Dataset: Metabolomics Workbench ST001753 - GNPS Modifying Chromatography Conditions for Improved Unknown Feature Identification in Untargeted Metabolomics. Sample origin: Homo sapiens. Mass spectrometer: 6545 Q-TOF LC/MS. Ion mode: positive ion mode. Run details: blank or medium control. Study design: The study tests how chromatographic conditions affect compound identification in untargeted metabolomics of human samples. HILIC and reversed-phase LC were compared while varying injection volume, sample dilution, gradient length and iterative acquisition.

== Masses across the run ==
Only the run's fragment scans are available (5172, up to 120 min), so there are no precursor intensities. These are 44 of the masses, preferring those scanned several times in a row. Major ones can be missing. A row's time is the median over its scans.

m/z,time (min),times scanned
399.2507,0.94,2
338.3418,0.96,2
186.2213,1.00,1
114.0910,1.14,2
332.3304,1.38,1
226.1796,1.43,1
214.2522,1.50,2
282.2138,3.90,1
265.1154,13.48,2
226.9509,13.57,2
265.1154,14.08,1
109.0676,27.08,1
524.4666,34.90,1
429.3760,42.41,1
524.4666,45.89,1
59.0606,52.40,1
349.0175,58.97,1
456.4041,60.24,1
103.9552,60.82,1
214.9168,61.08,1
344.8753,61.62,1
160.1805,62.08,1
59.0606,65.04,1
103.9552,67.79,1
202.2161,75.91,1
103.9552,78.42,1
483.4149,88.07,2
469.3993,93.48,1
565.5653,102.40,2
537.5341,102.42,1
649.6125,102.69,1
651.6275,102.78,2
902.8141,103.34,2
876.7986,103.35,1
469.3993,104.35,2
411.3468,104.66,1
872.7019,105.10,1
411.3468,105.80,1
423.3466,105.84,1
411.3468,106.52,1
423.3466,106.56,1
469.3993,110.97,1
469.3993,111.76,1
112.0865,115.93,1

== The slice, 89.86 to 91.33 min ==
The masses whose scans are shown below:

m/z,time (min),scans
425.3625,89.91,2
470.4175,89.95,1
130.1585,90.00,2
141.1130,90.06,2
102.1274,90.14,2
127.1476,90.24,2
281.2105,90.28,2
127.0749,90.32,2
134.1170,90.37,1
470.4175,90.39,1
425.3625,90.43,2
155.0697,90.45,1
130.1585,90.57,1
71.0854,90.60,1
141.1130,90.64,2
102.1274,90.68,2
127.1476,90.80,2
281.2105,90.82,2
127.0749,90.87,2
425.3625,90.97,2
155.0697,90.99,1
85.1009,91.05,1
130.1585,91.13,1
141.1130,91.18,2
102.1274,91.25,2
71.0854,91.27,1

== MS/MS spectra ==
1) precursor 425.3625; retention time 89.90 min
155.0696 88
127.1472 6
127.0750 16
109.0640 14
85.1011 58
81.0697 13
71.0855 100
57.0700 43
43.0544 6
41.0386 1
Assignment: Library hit: DINCH; C26H48O4; [M+H]+; C(C)(C)CCCCCCOC(=O)C1CCCCC1C(=O)OCCCCCCC(C)C.
Peaks:
155.0696: C8H11O3+
127.1472: C9H19+ (piece *CCCCCCC(C)C)
127.0750: C7H11O2+
109.0640: C7H9O+
85.1011: C6H13+ (piece *CCCC(C)C)
81.0697: C6H9+
71.0855: C5H11+ (piece *CCC(C)C)
57.0700: C4H9+ (piece *CC(C)C)

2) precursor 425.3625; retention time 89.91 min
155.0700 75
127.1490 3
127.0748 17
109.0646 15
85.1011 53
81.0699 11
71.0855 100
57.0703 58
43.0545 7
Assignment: C26H48O4, seen as [M+H]+. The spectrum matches DINCH, CC(C)CCCCCCOC(=O)C1CCCCC1C(=O)OCCCCCCC(C)C (MSI level 2).
Peaks:
155.0700: C8H11O3+
127.1490: C9H19+ (piece *CCCCCCC(C)C)
127.0748: C7H11O2+
109.0646: C7H9O+
85.1011: C6H13+ (piece *CCCC(C)C)
81.0699: C6H9+
71.0855: C5H11+ (piece *CCC(C)C)
57.0703: C4H9+ (piece *CC(C)C)

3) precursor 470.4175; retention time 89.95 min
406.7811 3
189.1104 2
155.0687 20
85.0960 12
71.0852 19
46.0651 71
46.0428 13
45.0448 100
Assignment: Fragments with one fitting formula: 71.0852 C5H11+, 46.0651 C2H8N+.

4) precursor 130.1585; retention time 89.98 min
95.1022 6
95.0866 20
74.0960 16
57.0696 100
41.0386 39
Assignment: Ion formula C8H20N+; adduct and structure open. Confidence 1.00. Likely class: Organonitrogen compounds.
Peaks:
74.0960: C4H12N+ (loss of C4H8)
57.0696: C4H9+ (loss of C4H11N)
41.0386: C3H5+

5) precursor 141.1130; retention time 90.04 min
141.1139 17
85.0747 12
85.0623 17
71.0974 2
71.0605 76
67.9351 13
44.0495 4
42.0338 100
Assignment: Ion formula C6H13N4+; adduct and structure open. Confidence 1.00. Likely class: Diazinanes.
Peaks:
141.1139: C6H13N4+ (precursor)
71.0605: C3H7N2+ (loss of C3H6N2)
42.0338: C2H4N+ (loss of C4H9N3)

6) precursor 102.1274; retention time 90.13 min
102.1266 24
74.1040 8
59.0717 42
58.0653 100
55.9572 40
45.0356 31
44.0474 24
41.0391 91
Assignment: Ion C6H16N+, likely [M+H]+ of C6H15N; structure open. Confidence 0.79. Likely class: Organonitrogen compounds.
Peaks:
102.1266: C6H16N+ (precursor)
58.0653: C3H8N+ (loss of C3H8)
41.0391: C3H5+

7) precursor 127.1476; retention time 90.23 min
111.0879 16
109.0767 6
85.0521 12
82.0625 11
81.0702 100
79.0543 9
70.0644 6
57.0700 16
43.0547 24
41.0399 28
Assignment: Best ion formula, uncertain: C9H19+. A better scan would help confirm this. Some main peaks are unassigned, so the spectrum may be mixed.

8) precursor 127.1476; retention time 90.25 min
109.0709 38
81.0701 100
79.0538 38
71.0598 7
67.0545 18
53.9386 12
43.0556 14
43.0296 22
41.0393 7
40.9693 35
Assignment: Best ion formula, uncertain: C9H19+. Some main peaks are unassigned, so the spectrum may be mixed.

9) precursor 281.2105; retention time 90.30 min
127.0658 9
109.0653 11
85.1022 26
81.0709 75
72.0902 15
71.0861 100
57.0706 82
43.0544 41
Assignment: Ion formula C17H29O3+; adduct and structure open. Confidence 0.99.
Peaks:
109.0653: C7H9O+
85.1022: C6H13+
81.0709: C6H9+
71.0861: C5H11+
57.0706: C4H9+
43.0544: C3H7+

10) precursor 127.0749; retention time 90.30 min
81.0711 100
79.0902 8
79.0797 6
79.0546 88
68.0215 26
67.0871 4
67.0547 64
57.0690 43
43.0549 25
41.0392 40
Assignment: Ion formula C7H11O2+; adduct and structure open. Confidence 1.00.
Peaks:
81.0711: C6H9+ (loss of CH2O2)
79.0546: C6H7+ (loss of CH4O2)
67.0547: C5H7+ (loss of C2H4O2)
57.0690: C4H9+ (loss of C3H2O2)
43.0549: C3H7+ (loss of C4H4O2)
41.0392: C3H5+ (loss of C4H6O2)

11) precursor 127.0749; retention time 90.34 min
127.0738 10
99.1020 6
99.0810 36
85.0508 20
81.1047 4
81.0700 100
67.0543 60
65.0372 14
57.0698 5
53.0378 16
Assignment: Ion C7H11O2+, likely [M+H]+ of C7H10O2; structure open. Confidence 0.86.
Peaks:
99.0810: C6H11O+ (loss of CO)
81.0700: C6H9+ (loss of CH2O2)
67.0543: C5H7+ (loss of C2H4O2)
57.0698: C4H9+ (loss of C3H2O2)
53.0378: C4H5+ (loss of C3H6O2)

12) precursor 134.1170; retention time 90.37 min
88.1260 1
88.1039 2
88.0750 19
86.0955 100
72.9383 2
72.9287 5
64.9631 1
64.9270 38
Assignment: Ion formula C6H16NO2+; adduct and structure open. Confidence 1.00. Likely class: Organonitrogen compounds.
Peaks:
88.0750: C4H10NO+ (loss of C2H6O)
86.0955: C5H12N+ (loss of CH4O2)

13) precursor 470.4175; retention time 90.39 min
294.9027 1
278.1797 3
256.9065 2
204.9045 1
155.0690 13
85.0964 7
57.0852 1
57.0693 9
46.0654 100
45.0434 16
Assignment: Fragments with one fitting formula: 57.0693 C4H9+, 46.0654 C2H8N+. Tentative formulas, best first: C28H56NO4+, score 0.44.

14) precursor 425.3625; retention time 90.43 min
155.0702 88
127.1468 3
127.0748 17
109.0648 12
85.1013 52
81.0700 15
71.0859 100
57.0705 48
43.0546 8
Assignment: Level 2: DINCH | C26H48O4 | [M+H]+ | CC(C)CCCCCCOC(=O)C1CCCCC1C(=O)OCCCCCCC(C)C.
Peaks:
155.0702: C8H11O3+
127.0748: C7H11O2+
109.0648: C7H9O+
85.1013: C6H13+ (piece *CCCC(C)C)
81.0700: C6H9+
71.0859: C5H11+ (piece *CCC(C)C)
57.0705: C4H9+ (piece *CC(C)C)

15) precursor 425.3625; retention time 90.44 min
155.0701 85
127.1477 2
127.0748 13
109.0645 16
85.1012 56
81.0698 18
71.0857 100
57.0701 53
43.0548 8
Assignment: Level 2: DINCH | C26H48O4 | [M+H]+ | C(CCCCC(C)C)COC(=O)C1CCCCC1C(=O)OCCCCCCC(C)C.
Peaks:
155.0701: C8H11O3+
127.1477: C9H19+ (piece *CCCCCCC(C)C)
127.0748: C7H11O2+
109.0645: C7H9O+
85.1012: C6H13+ (piece *CCCC(C)C)
81.0698: C6H9+
71.0857: C5H11+ (piece *CCC(C)C)
57.0701: C4H9+ (piece *CC(C)C)

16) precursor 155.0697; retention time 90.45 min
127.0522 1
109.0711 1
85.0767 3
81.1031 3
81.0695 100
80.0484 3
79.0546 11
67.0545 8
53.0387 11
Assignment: Best ion formula, uncertain: C8H11O3+. The call may need more than this one scan. Confidence 0.66.
Peaks:
81.0695: C6H9+ (loss of C2H2O3)
79.0546: C6H7+ (loss of C2H4O3)
67.0545: C5H7+ (loss of C3H4O3)
53.0387: C4H5+

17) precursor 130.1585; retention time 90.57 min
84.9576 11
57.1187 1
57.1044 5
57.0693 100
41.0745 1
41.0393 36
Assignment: Ion formula C8H20N+; adduct and structure open. Confidence 1.00. Likely class: Organonitrogen compounds.
Peaks:
57.0693: C4H9+ (loss of C4H11N)
41.0393: C3H5+

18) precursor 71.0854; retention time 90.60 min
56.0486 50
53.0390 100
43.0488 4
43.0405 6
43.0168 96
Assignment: Ion formula C5H11+; adduct and structure open. Some main peaks are unassigned, so the spectrum may be mixed.

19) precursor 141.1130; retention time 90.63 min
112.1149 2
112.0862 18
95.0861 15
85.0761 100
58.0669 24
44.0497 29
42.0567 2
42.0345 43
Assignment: C6H12N4, seen as [M+H]+. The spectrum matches Methenamine, C1N2CN3CN1CN(C2)C3 (MSI level 2). Belongs to Triazinanes.
Peaks:
112.0862: C5H10N3+ (loss of CH3N)
85.0761: C4H9N2+ (loss of C2H4N2)
44.0497: C2H6N+ (loss of C4H7N3)
42.0345: C2H4N+ (loss of C4H9N3)

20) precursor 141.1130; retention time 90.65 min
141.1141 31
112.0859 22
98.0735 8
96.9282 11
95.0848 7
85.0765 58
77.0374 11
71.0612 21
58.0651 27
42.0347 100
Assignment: Neutral formula C6H12N4 ([M+H]+); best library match Methenamine, SMILES C1N2CN3CN1CN(C2)C3. Compound class: Organoheterocyclic compounds > Triazinanes.
Peaks:
141.1141: C6H13N4+ (precursor)
112.0859: C5H10N3+ (loss of CH3N)
85.0765: C4H9N2+ (loss of C2H4N2)
71.0612: C3H7N2+ (loss of C3H6N2)
58.0651: C3H8N+ (loss of C3H5N3)
42.0347: C2H4N+ (loss of C4H9N3)

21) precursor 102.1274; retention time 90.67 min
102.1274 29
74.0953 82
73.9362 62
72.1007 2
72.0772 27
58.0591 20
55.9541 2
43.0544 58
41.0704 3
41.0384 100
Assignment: Ion formula C6H16N+; adduct and structure open. A better scan would help confirm this.

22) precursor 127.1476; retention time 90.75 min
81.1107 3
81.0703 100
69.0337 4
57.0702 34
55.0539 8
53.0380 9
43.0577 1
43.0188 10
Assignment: Ion formula C9H19+; adduct and structure open. Some main peaks are unassigned, so the spectrum may be mixed.

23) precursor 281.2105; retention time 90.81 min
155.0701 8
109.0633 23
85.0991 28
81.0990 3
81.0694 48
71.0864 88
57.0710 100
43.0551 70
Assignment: Ion formula C17H29O3+; adduct and structure open. Confidence 0.99.
Peaks:
155.0701: C8H11O3+
81.0694: C6H9+
71.0864: C5H11+
57.0710: C4H9+
43.0551: C3H7+

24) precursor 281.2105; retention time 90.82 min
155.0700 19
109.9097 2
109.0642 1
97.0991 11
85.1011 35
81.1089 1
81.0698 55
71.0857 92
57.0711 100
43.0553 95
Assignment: Ion formula C17H29O3+; adduct and structure open. Confidence 0.99.
Peaks:
155.0700: C8H11O3+
85.1011: C6H13+
81.0698: C6H9+
71.0857: C5H11+
43.0553: C3H7+

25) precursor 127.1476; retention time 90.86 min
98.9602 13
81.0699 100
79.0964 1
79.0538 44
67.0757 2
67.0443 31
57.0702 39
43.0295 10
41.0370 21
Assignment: Fragments with one fitting formula: 57.0702 C4H9+.

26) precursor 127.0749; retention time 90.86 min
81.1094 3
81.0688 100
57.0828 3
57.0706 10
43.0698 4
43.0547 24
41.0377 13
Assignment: Ion C7H11O2+, likely [M+H]+ of C7H10O2; structure open. Confidence 0.89.
Peaks:
81.0688: C6H9+ (loss of CH2O2)
57.0706: C4H9+ (loss of C3H2O2)
43.0547: C3H7+ (loss of C4H4O2)
41.0377: C3H5+ (loss of C4H6O2)

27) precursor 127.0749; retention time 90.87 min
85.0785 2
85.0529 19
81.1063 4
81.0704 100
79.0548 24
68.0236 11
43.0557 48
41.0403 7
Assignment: Best ion formula, uncertain: C7H11O2+. The call may need more than this one scan. Confidence 0.82.
Peaks:
81.0704: C6H9+ (loss of CH2O2)
79.0548: C6H7+ (loss of CH4O2)

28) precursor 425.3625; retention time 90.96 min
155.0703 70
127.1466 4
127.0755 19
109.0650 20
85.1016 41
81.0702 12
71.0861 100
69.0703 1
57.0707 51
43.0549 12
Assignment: Level 2: DINCH | C26H48O4 | [M+H]+ | CC(C)CCCCCCOC(=O)C1CCCCC1C(=O)OCCCCCCC(C)C.
Peaks:
155.0703: C8H11O3+
127.0755: C7H11O2+
109.0650: C7H9O+
85.1016: C6H13+ (piece *CCCC(C)C)
81.0702: C6H9+
71.0861: C5H11+ (piece *CCC(C)C)
57.0707: C4H9+ (piece *CC(C)C)

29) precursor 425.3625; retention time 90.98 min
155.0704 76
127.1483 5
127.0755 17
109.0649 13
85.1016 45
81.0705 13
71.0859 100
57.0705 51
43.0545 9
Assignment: DINCH, C26H48O4, [M+H]+, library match (level 2). SMILES CC(C)CCCCCCOC(=O)C1CCCCC1C(=O)OCCCCCCC(C)C Stereochemistry is not determined.
Peaks:
155.0704: C8H11O3+
127.1483: C9H19+ (piece *CCCCCCC(C)C)
127.0755: C7H11O2+
109.0649: C7H9O+
85.1016: C6H13+ (piece *CCCC(C)C)
81.0705: C6H9+
71.0859: C5H11+ (piece *CCC(C)C)
57.0705: C4H9+ (piece *CC(C)C)

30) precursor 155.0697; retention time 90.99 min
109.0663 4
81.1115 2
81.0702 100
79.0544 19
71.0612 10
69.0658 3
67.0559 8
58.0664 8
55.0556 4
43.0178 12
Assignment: Ion formula C8H11O3+; adduct and structure open. Confidence 1.00.
Peaks:
81.0702: C6H9+ (loss of C2H2O3)
79.0544: C6H7+ (loss of C2H4O3)
43.0178: C2H3O+

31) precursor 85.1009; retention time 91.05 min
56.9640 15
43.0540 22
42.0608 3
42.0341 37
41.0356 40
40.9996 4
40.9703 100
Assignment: Ion formula C6H13+; adduct and structure open. Some main peaks are unassigned, so the spectrum may be mixed.

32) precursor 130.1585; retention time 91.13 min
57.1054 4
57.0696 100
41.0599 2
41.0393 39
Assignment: Ion formula C8H20N+; adduct and structure open. Confidence 1.00. Likely class: Organonitrogen compounds.
Peaks:
57.0696: C4H9+ (loss of C4H11N)
41.0393: C3H5+

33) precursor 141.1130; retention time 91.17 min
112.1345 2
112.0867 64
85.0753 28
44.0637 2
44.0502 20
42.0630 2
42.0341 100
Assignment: Methenamine, C1N2CN3CN1CN(C2)C3; C6H12N4, [M+H]+. No standard was run. Confidence 0.91. Likely class: Diazinanes.
Peaks:
112.0867: C5H10N3+ (loss of CH3N)
85.0753: C4H9N2+ (loss of C2H4N2)
44.0502: C2H6N+ (loss of C4H7N3)
42.0341: C2H4N+ (loss of C4H9N3)
Possible structures for C6H12N4 [M+H]+ (probability):
Methenamine, C1N2CN3CN1CN(C2)C3 0.91
something else 0.09

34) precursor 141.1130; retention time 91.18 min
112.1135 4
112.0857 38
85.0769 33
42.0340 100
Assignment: Ion C6H13N4+, likely [M+H]+ of C6H12N4; structure open. Confidence 0.98.
Peaks:
85.0769: C4H9N2+ (loss of C2H4N2)
42.0340: C2H4N+ (loss of C4H9N3)

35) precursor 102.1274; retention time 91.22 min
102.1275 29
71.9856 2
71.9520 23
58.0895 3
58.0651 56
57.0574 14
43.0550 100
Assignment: Ion formula C6H16N+; adduct and structure open. Confidence 1.00. Likely class: Organonitrogen compounds.
Peaks:
102.1275: C6H16N+ (precursor)
58.0651: C3H8N+ (loss of C3H8)
43.0550: C3H7+ (loss of C3H9N)

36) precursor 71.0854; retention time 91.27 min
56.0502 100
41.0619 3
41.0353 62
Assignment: Best ion formula, uncertain: C5H11+. Some main peaks are unassigned, so the spectrum may be mixed.

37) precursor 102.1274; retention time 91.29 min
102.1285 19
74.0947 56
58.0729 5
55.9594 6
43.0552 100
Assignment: Ion formula C6H16N+; adduct and structure open. Confidence 0.99. Likely class: Organonitrogen compounds.
Peaks:
102.1285: C6H16N+ (precursor)
43.0552: C3H7+ (loss of C3H9N)

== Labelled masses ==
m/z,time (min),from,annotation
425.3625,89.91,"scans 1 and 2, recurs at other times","putatively DINCH, C26H48O4 [M+H]+, usually a lab contaminant (perhaps background, or a peak's tail)"
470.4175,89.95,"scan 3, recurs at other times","not assigned (perhaps background, or a peak's tail)"
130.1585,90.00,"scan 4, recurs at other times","C8H20N+ (perhaps background, or a peak's tail)"
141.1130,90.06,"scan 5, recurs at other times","C6H13N4+ (perhaps background, or a peak's tail)"
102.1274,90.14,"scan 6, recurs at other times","probably C6H15N [M+H]+ (perhaps background, or a peak's tail)"
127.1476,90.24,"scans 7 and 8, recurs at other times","tentatively C9H19+ (the spectrum may be mixed) (perhaps background, or a peak's tail)"
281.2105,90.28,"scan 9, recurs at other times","C17H29O3+ (perhaps background, or a peak's tail)"
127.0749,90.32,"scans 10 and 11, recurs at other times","probably C7H10O2 [M+H]+ (perhaps background, or a peak's tail)"
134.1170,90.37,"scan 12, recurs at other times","C6H16NO2+ (perhaps background, or a peak's tail)"
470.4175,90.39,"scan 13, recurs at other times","not assigned (perhaps background, or a peak's tail)"
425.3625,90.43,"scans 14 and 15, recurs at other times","putatively DINCH, C26H48O4 [M+H]+, usually a lab contaminant (perhaps background, or a peak's tail)"
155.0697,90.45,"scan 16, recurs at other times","tentatively C8H11O3+ (perhaps background, or a peak's tail)"
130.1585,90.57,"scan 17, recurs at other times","C8H20N+ (perhaps background, or a peak's tail)"
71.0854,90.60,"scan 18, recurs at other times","probably C5H11+ (the spectrum may be mixed) (perhaps background, or a peak's tail)"
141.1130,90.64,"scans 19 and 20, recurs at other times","putatively Methenamine, C6H12N4 [M+H]+, usually a lab contaminant (perhaps background, or a peak's tail)"
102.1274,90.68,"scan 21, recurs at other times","probably C6H16N+ (perhaps background, or a peak's tail)"
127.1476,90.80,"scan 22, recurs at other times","probably C9H19+ (the spectrum may be mixed) (perhaps background, or a peak's tail)"
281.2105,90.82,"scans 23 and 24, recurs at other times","C17H29O3+ (perhaps background, or a peak's tail)"
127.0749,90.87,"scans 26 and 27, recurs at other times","probably C7H10O2 [M+H]+ (perhaps background, or a peak's tail)"
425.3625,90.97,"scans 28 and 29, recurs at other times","putatively DINCH, C26H48O4 [M+H]+, usually a lab contaminant (perhaps background, or a peak's tail)"
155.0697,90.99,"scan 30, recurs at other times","C8H11O3+ (perhaps background, or a peak's tail)"
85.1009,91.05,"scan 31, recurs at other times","probably C6H13+ (the spectrum may be mixed) (perhaps background, or a peak's tail)"
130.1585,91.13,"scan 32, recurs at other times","C8H20N+ (perhaps background, or a peak's tail)"
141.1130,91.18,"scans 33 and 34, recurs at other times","Methenamine, C6H12N4 [M+H]+, usually a lab contaminant (perhaps background, or a peak's tail)"
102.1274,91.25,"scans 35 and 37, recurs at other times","C6H16N+ (perhaps background, or a peak's tail)"
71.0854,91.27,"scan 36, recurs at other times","tentatively C5H11+ (the spectrum may be mixed) (perhaps background, or a peak's tail)"